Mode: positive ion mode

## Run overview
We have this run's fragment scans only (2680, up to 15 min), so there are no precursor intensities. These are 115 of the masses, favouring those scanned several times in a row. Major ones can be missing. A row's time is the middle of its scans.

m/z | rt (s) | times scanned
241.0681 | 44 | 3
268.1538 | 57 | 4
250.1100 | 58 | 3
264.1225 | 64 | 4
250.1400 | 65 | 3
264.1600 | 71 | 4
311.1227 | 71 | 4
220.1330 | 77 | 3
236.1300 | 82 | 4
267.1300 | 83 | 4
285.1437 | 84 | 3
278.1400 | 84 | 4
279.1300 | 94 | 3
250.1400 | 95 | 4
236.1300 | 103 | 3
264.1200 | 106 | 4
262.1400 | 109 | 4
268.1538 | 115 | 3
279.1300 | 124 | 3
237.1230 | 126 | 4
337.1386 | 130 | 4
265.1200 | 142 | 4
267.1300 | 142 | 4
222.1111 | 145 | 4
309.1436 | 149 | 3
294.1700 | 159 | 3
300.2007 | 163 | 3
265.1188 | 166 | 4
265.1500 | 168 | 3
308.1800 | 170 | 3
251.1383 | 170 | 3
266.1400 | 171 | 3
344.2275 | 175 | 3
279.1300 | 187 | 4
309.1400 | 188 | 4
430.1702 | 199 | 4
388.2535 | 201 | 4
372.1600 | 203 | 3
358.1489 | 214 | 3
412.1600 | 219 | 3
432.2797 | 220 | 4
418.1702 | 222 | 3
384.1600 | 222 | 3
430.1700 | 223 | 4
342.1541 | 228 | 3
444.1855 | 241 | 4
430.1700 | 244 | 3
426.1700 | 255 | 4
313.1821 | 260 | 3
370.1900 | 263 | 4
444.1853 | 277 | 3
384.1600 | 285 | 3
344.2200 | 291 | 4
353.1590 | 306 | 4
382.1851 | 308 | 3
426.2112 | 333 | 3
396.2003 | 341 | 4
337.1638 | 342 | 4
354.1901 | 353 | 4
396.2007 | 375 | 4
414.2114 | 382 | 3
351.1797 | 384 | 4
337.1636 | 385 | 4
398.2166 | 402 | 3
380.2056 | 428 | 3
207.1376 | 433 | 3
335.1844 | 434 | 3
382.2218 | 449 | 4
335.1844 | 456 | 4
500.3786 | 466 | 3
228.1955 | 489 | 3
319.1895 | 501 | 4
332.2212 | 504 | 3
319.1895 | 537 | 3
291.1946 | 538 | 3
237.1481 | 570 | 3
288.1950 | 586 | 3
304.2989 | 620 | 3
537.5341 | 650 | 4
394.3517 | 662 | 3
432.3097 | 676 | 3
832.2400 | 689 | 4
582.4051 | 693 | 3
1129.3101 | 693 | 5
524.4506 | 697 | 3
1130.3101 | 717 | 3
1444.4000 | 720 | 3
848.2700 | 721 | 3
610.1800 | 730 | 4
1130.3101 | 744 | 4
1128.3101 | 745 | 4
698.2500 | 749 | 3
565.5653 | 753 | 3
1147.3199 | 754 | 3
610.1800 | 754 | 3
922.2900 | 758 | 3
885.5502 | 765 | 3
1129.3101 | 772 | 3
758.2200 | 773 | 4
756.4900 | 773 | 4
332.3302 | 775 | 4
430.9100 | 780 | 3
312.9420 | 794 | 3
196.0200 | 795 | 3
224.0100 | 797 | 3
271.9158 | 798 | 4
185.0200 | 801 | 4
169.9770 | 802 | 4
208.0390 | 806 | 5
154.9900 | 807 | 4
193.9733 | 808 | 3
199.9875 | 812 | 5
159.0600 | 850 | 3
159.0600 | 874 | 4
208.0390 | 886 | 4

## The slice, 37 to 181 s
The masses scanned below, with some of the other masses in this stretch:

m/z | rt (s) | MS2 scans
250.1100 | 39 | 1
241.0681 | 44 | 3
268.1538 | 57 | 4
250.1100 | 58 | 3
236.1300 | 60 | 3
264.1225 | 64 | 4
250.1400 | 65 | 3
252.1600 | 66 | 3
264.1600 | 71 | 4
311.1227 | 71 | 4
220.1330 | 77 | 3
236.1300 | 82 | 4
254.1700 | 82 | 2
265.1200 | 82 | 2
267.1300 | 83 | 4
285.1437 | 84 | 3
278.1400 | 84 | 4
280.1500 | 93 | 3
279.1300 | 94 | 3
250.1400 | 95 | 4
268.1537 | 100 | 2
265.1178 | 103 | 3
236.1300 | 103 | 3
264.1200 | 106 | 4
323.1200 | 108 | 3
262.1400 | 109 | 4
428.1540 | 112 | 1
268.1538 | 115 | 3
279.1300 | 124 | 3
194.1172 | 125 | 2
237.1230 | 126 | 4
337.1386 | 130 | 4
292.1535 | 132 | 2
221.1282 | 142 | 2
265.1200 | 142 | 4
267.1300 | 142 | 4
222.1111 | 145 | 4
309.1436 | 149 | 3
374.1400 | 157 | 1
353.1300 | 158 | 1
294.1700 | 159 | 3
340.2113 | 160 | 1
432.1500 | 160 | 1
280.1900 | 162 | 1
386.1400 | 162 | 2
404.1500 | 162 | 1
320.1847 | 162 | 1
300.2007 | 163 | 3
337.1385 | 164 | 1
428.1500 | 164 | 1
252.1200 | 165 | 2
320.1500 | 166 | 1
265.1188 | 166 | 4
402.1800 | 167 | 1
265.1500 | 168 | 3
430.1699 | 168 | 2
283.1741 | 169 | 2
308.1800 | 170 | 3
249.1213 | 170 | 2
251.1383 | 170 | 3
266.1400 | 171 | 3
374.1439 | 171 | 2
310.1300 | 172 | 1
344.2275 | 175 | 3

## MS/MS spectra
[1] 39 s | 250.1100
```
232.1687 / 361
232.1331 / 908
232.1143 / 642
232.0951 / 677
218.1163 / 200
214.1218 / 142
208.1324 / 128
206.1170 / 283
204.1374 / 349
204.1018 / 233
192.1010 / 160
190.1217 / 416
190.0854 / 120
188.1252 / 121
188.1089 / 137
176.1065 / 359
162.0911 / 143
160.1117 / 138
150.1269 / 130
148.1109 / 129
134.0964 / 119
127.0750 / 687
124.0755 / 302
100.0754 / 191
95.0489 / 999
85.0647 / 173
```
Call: Ion formula probably C10H20NO4S+.

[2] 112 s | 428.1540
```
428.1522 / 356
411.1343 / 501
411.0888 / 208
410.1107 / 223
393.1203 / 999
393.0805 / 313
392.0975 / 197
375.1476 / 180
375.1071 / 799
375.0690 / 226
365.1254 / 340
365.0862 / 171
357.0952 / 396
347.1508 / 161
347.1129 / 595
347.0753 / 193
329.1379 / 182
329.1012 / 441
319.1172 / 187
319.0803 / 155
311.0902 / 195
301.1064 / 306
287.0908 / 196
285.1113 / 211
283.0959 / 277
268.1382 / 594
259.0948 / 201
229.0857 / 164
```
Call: Likely formula C19H22O10 ([M+NH4]+, ion C19H26NO10+).

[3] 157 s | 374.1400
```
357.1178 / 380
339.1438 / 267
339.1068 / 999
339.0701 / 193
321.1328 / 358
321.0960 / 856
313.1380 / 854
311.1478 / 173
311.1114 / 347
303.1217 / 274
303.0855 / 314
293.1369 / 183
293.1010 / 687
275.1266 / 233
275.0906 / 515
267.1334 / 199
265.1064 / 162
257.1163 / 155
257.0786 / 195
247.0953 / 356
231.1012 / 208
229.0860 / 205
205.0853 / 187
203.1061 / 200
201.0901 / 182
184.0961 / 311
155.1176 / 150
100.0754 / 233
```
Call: Probably not a sample metabolite as such: calcium adduct ion, CaC16H29NO4Cl+.

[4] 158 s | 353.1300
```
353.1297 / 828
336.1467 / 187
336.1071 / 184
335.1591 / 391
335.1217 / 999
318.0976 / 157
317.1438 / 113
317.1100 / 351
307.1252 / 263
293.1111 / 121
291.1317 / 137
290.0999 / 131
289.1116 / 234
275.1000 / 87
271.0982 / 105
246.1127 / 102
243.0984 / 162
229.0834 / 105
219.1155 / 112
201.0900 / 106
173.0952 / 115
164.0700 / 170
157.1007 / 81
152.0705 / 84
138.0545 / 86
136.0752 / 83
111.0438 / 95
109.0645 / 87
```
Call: Reads as metal adduct ion.

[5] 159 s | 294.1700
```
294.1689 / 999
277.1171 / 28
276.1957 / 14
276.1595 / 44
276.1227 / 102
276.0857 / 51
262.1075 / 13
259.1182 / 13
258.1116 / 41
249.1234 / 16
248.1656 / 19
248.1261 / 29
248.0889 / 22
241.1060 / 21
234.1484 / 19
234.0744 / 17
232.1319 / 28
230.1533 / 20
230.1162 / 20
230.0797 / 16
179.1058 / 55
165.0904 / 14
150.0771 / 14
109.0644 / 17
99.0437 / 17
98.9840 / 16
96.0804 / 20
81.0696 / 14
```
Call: The ion is C16H24NO4+.

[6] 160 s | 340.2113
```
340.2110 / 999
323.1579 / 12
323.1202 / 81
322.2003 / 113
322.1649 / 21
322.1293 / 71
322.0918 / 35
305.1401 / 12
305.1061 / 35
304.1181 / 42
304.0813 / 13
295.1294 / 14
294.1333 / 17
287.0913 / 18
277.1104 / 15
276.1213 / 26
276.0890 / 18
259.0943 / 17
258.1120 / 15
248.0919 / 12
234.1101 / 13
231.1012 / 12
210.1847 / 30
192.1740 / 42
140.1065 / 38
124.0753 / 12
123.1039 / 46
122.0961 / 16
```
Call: Ion formula probably C18H30NO5+.

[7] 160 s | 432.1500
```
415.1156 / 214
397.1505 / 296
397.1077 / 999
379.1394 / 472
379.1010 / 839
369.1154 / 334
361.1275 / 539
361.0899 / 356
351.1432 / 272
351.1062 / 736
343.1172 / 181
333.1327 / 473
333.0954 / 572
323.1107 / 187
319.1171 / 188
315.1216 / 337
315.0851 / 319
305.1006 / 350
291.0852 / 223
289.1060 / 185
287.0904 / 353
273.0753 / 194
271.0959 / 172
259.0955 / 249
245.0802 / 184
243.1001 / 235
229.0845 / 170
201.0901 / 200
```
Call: Likely formula C18H22O11 ([M+NH4]+, ion C18H26NO11+).
Peaks: 379.1010: C18H19O9+ | 361.0899: C18H17O8+ | 351.1062: C17H19O8+ | 333.0954: C17H17O7+ | 323.1107: C16H19O7+ | 319.1171: C17H19O6+ | 315.0851: C17H15O6+ | 305.1006: C16H17O6+ | 291.0852: C15H15O6+ | 289.1060: C16H17O5+ | 287.0904: C16H15O5+ | 273.0753: C15H13O5+ | 271.0959: C16H15O4+ | 259.0955: C15H15O4+ | 243.1001: C15H15O3+ | 229.0845: C14H13O3+ | 201.0901: C13H13O2+

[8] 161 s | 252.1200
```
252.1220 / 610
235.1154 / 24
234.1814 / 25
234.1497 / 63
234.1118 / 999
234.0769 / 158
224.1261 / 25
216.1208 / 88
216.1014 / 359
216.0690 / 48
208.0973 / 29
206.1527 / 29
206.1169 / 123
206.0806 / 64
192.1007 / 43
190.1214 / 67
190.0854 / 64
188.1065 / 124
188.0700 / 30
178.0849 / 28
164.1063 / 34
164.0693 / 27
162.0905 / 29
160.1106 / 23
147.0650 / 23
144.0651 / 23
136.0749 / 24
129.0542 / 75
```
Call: Likely formula C13H17NO4 ([M+H]+, ion C13H18NO4+).
Peaks: 252.1220: precursor | 234.1118: C13H16NO3+ | 216.1014: C13H14NO2+ | 206.1169: C12H16NO2+ | 206.0806: C11H12NO3+ | 192.1007: C11H14NO2+ | 190.1214: C12H16NO+ | 190.0854: C11H12NO2+ | 188.1065: C12H14NO+ | 129.0542: C6H9O3+

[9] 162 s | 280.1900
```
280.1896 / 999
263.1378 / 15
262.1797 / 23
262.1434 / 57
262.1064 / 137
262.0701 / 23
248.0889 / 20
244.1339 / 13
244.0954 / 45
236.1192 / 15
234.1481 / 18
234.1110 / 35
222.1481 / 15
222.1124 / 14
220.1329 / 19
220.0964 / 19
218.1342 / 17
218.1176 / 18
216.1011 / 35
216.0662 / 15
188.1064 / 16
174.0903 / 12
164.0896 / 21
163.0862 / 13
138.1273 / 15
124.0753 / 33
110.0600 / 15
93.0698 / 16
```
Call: Ion formula probably C16H26NO3+. The call may need more than this one scan.

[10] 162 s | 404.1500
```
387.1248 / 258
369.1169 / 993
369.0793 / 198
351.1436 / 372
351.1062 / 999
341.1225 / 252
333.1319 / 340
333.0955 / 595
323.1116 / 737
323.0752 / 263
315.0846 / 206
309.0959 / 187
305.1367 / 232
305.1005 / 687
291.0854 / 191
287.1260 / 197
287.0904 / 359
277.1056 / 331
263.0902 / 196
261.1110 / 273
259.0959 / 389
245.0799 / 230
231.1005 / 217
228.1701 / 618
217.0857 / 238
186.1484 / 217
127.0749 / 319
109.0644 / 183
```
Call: Reads as metal adduct ion.

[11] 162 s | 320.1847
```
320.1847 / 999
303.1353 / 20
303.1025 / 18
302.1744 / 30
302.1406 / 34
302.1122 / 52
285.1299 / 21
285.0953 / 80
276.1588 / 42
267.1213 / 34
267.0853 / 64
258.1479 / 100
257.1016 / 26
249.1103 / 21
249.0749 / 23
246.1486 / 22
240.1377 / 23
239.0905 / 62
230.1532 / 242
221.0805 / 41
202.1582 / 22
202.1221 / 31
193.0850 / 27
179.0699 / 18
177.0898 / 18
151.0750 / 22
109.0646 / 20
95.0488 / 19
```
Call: Ion formula probably C18H26NO4+.
Peaks: 320.1847: precursor | 302.1744: C18H24NO3+ | 276.1588: C16H22NO3+ | 258.1479: C16H20NO2+ | 246.1486: C15H20NO2+ | 240.1377: C16H18NO+ | 230.1532: C15H20NO+ | 221.0805: C12H13O4+ | 202.1582: C14H20N+ | 202.1221: C13H16NO+ | 193.0850: C11H13O3+ | 179.0699: C10H11O3+ | 177.0898: C11H13O2+ | 151.0750: C9H11O2+ | 109.0646: C7H9O+ | 95.0488: C6H7O+

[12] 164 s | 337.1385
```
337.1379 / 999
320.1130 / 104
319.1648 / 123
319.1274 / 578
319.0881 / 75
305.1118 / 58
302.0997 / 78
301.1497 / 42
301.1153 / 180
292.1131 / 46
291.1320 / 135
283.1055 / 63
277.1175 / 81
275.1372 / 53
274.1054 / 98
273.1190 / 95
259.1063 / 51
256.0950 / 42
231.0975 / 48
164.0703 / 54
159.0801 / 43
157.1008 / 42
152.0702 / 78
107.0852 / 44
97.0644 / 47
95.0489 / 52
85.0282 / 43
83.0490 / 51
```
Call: Likely formula C16H20N2O6 ([M+H]+, ion C16H21N2O6+).
Peaks: 337.1379: precursor | 320.1130: C16H18NO6+ | 319.1274: C16H19N2O5+ | 305.1118: C15H17N2O5+ | 277.1175: C14H17N2O4+ | 275.1372: C15H19N2O3+ | 273.1190: C12H19NO6+• | 259.1063: C14H15N2O3+ | 231.0975: C9H15N2O5+ | 164.0703: C9H10NO2+ | 159.0801: C11H11O+ | 157.1008: C12H13+ | 152.0702: C8H10NO2+ | 107.0852: C8H11+ | 97.0644: C6H9O+ | 95.0489: C6H7O+ | 85.0282: C4H5O2+ | 83.0490: C5H7O+

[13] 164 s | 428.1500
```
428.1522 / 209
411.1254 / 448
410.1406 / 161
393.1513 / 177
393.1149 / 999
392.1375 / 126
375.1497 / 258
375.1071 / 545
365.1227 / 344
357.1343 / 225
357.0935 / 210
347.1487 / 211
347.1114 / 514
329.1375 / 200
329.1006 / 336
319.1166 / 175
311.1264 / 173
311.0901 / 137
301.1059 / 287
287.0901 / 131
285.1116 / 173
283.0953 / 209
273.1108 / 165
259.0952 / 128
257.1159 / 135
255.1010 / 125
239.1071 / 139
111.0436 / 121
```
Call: By mass alone: 111.0436 C6H7O2+.

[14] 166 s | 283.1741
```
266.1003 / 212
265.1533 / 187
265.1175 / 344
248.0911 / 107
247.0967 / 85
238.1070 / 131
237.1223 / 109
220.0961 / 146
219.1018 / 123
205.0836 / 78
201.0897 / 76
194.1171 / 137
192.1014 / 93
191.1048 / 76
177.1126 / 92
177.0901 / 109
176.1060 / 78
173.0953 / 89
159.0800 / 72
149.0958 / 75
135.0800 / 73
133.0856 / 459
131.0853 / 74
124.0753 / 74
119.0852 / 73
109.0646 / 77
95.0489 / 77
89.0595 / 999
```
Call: By mass alone: 149.0958 C10H13O+, 135.0800 C9H11O+, 124.0753 C7H10NO+, 119.0852 C9H11+, 109.0646 C7H9O+, 95.0489 C6H7O+, 89.0595 C4H9O2+.

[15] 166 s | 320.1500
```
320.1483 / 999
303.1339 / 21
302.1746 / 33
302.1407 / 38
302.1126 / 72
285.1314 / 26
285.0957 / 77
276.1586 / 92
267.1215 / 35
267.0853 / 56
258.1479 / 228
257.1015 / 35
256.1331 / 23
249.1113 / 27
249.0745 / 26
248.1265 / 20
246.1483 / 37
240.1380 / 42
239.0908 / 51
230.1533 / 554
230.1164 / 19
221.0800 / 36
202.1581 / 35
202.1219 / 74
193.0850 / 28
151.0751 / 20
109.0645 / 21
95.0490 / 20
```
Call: Likely formula C17H21NO5 ([M+H]+, ion C17H22NO5+).
Peaks: 320.1483: precursor | 276.1586: C16H22NO3+ | 267.1215: C14H19O5+ | 258.1479: C16H20NO2+ | 256.1331: C16H18NO2+ | 249.1113: C14H17O4+ | 249.0745: C13H13O5+ | 246.1483: C15H20NO2+ | 240.1380: C16H18NO+ | 239.0908: C12H15O5+ | 230.1533: C15H20NO+ | 221.0800: C12H13O4+ | 202.1581: C14H20N+ | 202.1219: C13H16NO+ | 193.0850: C11H13O3+

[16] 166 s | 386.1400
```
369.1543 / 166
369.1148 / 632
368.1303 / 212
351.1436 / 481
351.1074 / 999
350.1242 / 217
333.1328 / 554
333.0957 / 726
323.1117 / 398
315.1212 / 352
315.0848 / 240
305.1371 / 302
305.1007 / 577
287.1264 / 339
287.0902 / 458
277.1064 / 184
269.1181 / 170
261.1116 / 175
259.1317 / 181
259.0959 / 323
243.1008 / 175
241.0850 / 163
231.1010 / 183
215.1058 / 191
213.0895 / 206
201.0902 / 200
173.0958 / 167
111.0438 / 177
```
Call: Neutral losses: H2O to 368.1303. By mass alone: 111.0438 C6H7O2+.

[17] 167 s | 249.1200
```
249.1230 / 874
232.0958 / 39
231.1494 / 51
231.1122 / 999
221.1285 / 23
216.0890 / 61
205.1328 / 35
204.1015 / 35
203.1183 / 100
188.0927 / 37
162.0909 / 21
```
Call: Likely formula C13H16N2O3 ([M+H]+, ion C13H17N2O3+).
Peaks: 249.1230: precursor | 231.1122: C13H15N2O2+ | 203.1183: C12H15N2O+

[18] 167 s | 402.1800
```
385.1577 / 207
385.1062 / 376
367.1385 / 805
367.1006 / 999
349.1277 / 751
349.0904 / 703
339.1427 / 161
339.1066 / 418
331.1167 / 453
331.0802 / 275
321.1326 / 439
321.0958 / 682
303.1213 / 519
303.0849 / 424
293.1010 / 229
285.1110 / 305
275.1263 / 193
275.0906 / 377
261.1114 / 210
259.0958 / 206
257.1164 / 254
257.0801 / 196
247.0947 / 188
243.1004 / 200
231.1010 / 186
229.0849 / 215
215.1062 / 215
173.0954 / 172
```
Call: Reads as metal adduct ion.

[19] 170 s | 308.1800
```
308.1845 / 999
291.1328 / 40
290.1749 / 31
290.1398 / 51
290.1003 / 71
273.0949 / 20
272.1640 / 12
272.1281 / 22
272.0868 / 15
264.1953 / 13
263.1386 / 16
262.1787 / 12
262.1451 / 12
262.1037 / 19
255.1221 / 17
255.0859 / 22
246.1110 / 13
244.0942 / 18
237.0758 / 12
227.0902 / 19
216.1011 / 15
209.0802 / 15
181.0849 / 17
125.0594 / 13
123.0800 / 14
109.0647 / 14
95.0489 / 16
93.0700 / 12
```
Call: By mass alone: 123.0800 C8H11O+, 109.0647 C7H9O+, 95.0489 C6H7O+, 93.0700 C7H9+.

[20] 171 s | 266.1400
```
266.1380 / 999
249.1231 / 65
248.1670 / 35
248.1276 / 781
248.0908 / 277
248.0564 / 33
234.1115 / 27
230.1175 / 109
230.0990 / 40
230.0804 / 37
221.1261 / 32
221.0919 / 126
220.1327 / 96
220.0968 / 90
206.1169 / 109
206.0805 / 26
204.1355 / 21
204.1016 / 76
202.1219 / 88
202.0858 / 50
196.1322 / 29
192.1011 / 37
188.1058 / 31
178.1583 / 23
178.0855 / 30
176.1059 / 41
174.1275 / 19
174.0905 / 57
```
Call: Probably not a sample metabolite as such: calcium adduct ion, CaC11H25NO2Na+.

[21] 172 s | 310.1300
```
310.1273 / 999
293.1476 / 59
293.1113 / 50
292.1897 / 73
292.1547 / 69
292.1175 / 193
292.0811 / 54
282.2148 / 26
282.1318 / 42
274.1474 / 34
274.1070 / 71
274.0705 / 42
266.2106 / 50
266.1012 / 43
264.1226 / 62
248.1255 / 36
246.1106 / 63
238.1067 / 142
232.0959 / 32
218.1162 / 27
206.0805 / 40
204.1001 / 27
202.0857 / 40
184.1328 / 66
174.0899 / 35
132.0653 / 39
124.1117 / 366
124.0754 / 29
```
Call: Ion formula probably C15H20NO6+.
Peaks: 310.1273: precursor | 292.1175: C15H18NO5+ | 282.1318: C14H20NO5+ | 274.1070: C15H16NO4+ | 266.1012: C13H16NO5+ | 264.1226: C14H18NO4+ | 238.1067: C12H16NO4+ | 232.0959: C13H14NO3+ | 218.1162: C13H16NO2+ | 206.0805: C11H12NO3+ | 202.0857: C12H12NO2+ | 174.0899: C11H12NO+ | 132.0653: C5H10NO3+ | 124.1117: C8H14N+ | 124.0754: C7H10NO+

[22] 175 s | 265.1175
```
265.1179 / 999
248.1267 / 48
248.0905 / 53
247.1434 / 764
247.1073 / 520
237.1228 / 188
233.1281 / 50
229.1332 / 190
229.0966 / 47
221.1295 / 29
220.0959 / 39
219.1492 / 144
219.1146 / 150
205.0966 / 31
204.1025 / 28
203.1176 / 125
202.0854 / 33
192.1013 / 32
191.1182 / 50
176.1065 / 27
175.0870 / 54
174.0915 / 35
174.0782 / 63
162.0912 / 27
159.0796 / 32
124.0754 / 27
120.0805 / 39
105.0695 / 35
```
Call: The ion is C13H17N2O4+.

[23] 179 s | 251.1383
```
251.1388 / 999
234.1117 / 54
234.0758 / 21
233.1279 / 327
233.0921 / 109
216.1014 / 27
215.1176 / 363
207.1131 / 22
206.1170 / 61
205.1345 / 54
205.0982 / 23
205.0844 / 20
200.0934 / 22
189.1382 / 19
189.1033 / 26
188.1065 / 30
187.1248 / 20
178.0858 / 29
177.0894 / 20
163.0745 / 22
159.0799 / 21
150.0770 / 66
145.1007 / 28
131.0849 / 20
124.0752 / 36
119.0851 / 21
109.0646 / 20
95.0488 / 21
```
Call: Likely formula C13H18N2O3 ([M+H]+, ion C13H19N2O3+).
Peaks: 251.1388: precursor | 234.1117: C13H16NO3+ | 233.1279: C13H17N2O2+ | 216.1014: C13H14NO2+ | 215.1176: C13H15N2O+ | 207.1131: C11H15N2O2+ | 206.1170: C12H16NO2+ | 205.0844: C12H13O3+ | 189.1382: C12H17N2+ | 188.1065: C12H14NO+ | 178.0858: C10H12NO2+ | 163.0745: C10H11O2+ | 159.0799: C11H11O+ | 131.0849: C10H11+ | 124.0752: C7H10NO+ | 119.0851: C9H11+ | 109.0646: C7H9O+ | 95.0488: C6H7O+

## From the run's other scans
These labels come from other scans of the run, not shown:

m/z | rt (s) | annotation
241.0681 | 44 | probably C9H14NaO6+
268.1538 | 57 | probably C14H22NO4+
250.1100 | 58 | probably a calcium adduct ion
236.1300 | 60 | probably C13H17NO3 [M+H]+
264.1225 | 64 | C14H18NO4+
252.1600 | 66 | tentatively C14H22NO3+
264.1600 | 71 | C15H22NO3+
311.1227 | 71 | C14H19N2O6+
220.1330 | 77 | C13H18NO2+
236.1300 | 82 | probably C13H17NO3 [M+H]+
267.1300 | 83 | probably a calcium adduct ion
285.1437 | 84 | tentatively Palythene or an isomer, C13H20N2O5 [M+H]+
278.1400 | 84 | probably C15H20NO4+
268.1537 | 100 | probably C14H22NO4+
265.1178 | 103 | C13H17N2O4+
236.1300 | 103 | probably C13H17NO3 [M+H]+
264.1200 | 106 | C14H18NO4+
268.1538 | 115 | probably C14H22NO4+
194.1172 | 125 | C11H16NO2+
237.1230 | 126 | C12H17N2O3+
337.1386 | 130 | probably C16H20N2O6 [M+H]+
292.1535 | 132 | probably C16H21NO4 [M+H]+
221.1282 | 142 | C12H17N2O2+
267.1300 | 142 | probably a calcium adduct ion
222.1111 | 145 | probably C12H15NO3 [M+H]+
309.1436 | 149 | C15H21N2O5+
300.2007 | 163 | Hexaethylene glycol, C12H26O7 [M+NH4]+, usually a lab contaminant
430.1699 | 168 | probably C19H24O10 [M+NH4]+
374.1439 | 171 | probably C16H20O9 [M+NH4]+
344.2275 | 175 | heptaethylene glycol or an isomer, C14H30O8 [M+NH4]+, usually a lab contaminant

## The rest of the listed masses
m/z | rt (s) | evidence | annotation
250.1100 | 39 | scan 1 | tentatively C10H20NO4S+
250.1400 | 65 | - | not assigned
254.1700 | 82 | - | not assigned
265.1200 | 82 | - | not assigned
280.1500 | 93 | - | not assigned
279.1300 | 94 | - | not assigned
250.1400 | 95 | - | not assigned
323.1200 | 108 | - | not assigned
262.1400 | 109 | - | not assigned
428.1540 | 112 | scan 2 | probably C19H22O10 [M+NH4]+
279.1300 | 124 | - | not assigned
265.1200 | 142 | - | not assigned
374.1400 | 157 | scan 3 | probably a calcium adduct ion
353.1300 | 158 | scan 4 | probably a metal adduct ion
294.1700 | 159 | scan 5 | probably C16H24NO4+
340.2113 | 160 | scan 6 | tentatively C18H30NO5+
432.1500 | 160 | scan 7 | probably C18H22O11 [M+NH4]+
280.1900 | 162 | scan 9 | tentatively C16H26NO3+
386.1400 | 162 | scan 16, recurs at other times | not assigned (perhaps background, or a peak's tail)
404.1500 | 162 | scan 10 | probably a metal adduct ion
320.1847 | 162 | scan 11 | tentatively C18H26NO4+
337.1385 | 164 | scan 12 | probably C16H20N2O6 [M+H]+
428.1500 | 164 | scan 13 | not assigned
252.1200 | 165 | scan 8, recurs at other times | probably C13H17NO4 [M+H]+ (perhaps background, or a peak's tail)
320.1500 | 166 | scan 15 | probably C17H21NO5 [M+H]+
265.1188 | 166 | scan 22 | probably C13H17N2O4+
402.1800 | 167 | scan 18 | probably a metal adduct ion
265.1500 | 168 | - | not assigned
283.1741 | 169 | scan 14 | not assigned
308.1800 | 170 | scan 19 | not assigned
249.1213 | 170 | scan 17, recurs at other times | probably C13H16N2O3 [M+H]+ (perhaps background, or a peak's tail)
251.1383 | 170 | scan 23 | probably C13H18N2O3 [M+H]+
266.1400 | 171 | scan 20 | probably a calcium adduct ion
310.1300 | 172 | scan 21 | tentatively C15H20NO6+